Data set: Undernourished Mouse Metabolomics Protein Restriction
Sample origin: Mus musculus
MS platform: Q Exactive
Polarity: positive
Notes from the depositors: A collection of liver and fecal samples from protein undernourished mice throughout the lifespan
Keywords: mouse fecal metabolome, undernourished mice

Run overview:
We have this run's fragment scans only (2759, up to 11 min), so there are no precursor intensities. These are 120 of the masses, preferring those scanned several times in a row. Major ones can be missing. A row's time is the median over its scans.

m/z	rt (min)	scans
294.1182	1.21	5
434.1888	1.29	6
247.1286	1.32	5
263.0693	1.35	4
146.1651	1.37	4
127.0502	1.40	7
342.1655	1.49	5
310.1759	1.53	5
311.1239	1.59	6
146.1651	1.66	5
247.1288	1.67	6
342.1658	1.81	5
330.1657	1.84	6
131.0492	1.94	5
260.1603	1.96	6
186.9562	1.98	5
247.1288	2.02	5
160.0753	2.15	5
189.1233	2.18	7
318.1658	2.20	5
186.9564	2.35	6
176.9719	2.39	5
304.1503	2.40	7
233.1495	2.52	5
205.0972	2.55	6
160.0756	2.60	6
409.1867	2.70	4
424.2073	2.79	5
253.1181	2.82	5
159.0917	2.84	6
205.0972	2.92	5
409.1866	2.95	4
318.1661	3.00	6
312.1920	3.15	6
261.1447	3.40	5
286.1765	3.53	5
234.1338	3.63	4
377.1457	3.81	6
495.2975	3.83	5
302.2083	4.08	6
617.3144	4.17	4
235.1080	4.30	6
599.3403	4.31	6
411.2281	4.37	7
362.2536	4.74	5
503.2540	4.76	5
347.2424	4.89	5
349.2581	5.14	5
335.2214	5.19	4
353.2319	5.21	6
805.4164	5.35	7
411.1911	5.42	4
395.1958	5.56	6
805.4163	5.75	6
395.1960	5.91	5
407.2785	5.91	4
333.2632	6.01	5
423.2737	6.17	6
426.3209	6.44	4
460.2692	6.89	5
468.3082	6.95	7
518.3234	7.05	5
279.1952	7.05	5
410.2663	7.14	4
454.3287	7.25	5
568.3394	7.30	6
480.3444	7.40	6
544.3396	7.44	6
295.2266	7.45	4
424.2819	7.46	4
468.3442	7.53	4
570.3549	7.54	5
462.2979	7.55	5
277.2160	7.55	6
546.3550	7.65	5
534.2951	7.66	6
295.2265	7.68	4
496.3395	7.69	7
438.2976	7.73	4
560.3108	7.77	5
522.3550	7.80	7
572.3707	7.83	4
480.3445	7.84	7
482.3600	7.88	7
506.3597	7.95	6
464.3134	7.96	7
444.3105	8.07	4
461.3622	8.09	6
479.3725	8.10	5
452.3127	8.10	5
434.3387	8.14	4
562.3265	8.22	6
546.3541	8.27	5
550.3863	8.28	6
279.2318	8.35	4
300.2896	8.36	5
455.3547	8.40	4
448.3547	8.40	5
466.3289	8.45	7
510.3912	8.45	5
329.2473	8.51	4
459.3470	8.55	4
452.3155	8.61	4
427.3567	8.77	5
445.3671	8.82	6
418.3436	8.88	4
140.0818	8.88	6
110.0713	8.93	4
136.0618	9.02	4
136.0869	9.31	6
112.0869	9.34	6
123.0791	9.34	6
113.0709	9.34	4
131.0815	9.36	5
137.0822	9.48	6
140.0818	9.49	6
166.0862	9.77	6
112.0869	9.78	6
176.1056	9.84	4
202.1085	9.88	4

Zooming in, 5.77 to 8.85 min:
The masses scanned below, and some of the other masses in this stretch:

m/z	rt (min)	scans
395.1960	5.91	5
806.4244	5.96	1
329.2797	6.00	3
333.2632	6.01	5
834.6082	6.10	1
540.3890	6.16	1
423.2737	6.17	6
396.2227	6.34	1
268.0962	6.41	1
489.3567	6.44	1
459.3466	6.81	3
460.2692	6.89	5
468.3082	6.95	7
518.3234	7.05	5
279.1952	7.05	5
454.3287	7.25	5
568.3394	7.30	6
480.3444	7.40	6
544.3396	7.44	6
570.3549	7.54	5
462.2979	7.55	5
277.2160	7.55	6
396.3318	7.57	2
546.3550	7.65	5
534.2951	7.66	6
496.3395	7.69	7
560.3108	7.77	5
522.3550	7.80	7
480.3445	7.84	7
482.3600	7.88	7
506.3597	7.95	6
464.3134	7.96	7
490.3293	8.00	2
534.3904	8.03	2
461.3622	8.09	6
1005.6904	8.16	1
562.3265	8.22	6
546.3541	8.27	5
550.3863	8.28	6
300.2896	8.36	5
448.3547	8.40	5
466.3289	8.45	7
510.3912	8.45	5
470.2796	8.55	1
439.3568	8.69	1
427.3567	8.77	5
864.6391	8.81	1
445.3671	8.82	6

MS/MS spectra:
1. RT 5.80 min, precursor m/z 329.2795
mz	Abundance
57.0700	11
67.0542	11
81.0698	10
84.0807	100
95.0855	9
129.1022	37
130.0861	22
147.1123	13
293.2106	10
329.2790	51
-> Assigned product ions: 130.0861 C6H12NO2+, 129.1022 C6H13N2O+, 84.0807 C5H10N+. C18H37N2O3+; most likely C18H36N2O3 as [M+H]+. No structure assigned. Confidence 0.80. Class: Carboxylic acids and derivatives.
Candidates for C18H36N2O3 [M+H]+, with the chance of each: Lys-C12:0, CCCCCCCCCCCC(=O)NC(CCCCN)C(=O)O (0.28); Lauroyl Lysine, CCCCCCCCCCCC(=O)NCCCCC(N)C(=O)O (0.05); none of these (0.67)

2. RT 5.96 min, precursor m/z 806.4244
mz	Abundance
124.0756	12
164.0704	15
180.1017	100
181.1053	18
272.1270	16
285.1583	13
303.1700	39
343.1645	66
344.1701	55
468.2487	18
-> Small ions: 124.0756 C7H10NO+.

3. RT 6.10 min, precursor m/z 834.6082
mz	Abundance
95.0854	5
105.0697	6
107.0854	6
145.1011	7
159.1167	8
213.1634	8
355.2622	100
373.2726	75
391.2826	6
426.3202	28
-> Ion formula C48H84NO10+; adduct and structure open. Confidence 0.95.

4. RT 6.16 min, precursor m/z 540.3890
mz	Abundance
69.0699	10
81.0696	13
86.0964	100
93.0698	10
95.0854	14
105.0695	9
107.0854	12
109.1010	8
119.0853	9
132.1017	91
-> Best ion formula, uncertain: C30H54NO7+. Another ion of the same compound would help confirm this. Confidence 0.55.

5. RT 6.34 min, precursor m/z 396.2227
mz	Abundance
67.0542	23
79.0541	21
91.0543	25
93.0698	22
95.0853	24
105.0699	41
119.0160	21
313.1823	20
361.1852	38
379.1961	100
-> C17H34NO9+ fits the precursor's mass; [M+NH4]+ of C17H30O9. Structure not assigned.

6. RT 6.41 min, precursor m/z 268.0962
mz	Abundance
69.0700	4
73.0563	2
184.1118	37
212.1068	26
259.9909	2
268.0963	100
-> Fragment formulas: 212.1068 C14H14NO+, 184.1118 C13H14N+. Ion formula C16H14NO3+; adduct and structure open. Confidence 1.00. Class: Coumarins and derivatives. May be an in-source fragment.

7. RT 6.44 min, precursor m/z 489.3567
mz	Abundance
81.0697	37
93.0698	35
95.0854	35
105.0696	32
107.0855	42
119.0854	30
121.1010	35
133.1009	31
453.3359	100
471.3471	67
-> Ion formula C30H49O5+; adduct and structure open. Confidence 0.99.

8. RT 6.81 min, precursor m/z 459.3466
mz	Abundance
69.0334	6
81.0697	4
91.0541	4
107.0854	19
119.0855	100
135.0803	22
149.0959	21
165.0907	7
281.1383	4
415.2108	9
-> Peaks explained: 149.0959 C10H13O+, 135.0803 C9H11O+, 119.0855 C9H11+. Level 3: related to the [M+H-2H2O]+ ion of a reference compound, CCC1C(O)C2C(CC(O)C3(C)C(C(C)CC(C)C(=O)O)CCC23)C2(C)CCC(O)CC12, with +C2H4O (+44.0262 Da). That gives C29H47O4+. The formula is firmer than the structure.

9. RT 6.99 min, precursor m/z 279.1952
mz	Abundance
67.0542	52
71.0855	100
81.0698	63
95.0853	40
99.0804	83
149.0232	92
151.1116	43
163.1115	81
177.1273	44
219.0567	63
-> Assigned product ions: 99.0804 C6H11O+, 71.0855 C5H11+. Ion formula C17H27O3+; adduct and structure open. Confidence 1.00.

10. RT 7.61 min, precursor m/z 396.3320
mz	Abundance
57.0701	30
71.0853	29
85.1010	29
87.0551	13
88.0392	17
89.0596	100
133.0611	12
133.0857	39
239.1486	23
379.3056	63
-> C20H46NO6+; most likely C20H42O6 as [M+NH4]+. No structure assigned. Confidence 0.95. Class: Organooxygen compounds.
Candidates for C20H42O6 [M+NH4]+, with the chance of each: 2-[2-[2-[2-(2-decoxyethoxy)ethoxy]ethoxy]ethoxy]ethanol, CCCCCCCCCCOCCOCCOCCOCCOCCO (0.52); CCCCC(C)CCCCOCCOCCOCCOCCOCCO (0.06); CCCCCCC(C)CCOCCOCCOCCOCCOCCO (0.05); CC(C)CCCCCCCOCCOCCOCCOCCOCCO (0.04); CCCCCC(C)CCCOCCOCCOCCOCCOCCO (0.04); none of these (0.29)

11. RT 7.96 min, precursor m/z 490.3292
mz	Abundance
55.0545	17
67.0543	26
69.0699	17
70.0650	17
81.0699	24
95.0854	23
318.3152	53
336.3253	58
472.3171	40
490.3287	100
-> C25H49NO6P+; most likely C25H48NO6P as [M+H]+. No structure assigned. Confidence 0.91. Class: Glycerophospholipids.
Candidates for C25H48NO6P [M+H]+, with the chance of each: CCCCCC=CCC=CCC=CCCCCCCCNCCOP(=O)(O)OCC(O)CO (in silico) (0.06); none of these (0.94)

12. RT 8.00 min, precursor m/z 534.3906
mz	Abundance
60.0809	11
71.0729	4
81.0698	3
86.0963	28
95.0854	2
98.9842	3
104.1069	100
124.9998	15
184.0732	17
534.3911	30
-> Ion formula C28H57NO6P+; adduct and structure open. Confidence 0.99. Class: Glycerophospholipids.

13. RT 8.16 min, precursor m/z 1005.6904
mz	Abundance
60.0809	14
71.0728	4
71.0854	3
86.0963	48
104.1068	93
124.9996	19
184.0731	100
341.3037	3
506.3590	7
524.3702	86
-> Small ions: 104.1068 C5H14NO+, 86.0963 C5H12N+, 60.0809 C3H10N+. Commonly read as 104.1068 (choline), though other structures fit.

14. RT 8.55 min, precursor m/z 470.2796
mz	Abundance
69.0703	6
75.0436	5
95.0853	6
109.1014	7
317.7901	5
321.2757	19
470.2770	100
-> Best ion formula, uncertain: C30H36N3O2+.

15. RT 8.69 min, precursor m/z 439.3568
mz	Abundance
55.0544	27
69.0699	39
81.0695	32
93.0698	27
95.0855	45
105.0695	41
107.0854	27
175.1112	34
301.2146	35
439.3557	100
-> Ion formula C30H47O2+; adduct and structure open. Confidence 1.00.

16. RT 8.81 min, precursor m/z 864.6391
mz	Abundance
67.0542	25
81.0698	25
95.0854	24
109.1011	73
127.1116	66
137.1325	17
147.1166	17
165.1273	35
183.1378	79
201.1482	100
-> Assigned ions: 201.1482 C11H21O3+, 183.1378 C11H19O2+, 165.1273 C11H17O+, 127.1116 C8H15O+, 109.1011 C8H13+, 67.0542 C5H7+. C46H90NO13+; most likely C46H86O13 as [M+NH4]+. No structure assigned. Confidence 0.91.

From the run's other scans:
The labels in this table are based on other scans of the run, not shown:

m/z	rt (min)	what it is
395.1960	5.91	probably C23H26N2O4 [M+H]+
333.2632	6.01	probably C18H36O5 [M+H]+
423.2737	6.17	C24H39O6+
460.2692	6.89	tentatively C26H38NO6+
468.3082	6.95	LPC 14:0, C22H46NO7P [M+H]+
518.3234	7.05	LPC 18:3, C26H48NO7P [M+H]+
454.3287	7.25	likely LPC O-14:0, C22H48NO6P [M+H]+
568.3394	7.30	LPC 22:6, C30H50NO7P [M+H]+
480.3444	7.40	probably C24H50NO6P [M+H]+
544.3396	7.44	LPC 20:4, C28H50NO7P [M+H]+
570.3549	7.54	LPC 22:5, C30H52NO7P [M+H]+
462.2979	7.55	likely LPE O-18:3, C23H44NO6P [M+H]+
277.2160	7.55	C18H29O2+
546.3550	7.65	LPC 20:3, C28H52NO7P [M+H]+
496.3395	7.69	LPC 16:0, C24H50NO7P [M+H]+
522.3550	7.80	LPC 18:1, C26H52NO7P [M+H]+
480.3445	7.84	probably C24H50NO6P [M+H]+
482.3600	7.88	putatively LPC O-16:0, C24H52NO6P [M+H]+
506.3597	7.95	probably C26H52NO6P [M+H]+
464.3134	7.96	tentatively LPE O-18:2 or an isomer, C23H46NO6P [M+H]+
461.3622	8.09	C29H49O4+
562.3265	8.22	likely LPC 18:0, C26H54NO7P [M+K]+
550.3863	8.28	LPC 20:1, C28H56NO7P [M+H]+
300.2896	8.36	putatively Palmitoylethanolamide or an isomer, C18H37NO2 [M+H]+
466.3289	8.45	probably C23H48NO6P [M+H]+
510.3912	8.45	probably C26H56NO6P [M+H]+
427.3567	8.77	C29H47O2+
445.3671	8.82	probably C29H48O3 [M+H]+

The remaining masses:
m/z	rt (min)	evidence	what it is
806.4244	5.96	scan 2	unknown
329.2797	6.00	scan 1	probably C18H36N2O3 [M+H]+
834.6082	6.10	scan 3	C48H84NO10+
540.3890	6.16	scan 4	tentatively C30H54NO7+
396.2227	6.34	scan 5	probably C17H30O9 [M+NH4]+
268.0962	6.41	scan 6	C16H14NO3+
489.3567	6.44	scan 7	C30H49O5+
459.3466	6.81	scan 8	C29H47O4+
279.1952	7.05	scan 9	C17H27O3+
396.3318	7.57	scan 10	probably C20H42O6 [M+NH4]+
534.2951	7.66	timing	probably [M+K]+ of the molecule that gives 496.3395 (LPC 16:0)
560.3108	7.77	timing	probably [M+K]+ of the molecule that gives 522.3550 (LPC 18:1)
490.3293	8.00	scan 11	probably C25H48NO6P [M+H]+
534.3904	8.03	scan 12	C28H57NO6P+
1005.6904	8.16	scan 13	unknown
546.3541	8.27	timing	probably [M+Na]+ of the molecule that gives 562.3265 (likely LPC 18:0)
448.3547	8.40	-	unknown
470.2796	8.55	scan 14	tentatively C30H36N3O2+
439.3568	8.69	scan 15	C30H47O2+
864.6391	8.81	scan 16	probably C46H86O13 [M+NH4]+

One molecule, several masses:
- At 7.69 min, 2 masses probably come from one molecule, LPC 16:0 (C24H50NO7P): 496.3395 [M+H]+ and 534.2951 [M+K]+.
- At 7.80 min, 2 masses probably come from one molecule, LPC 18:1 (C26H52NO7P): 522.3550 [M+H]+ and 560.3108 [M+K]+.
- At 8.22 min, 2 masses probably come from one molecule, likely LPC 18:0 (C26H54NO7P): 562.3265 [M+K]+ and 546.3541 [M+Na]+.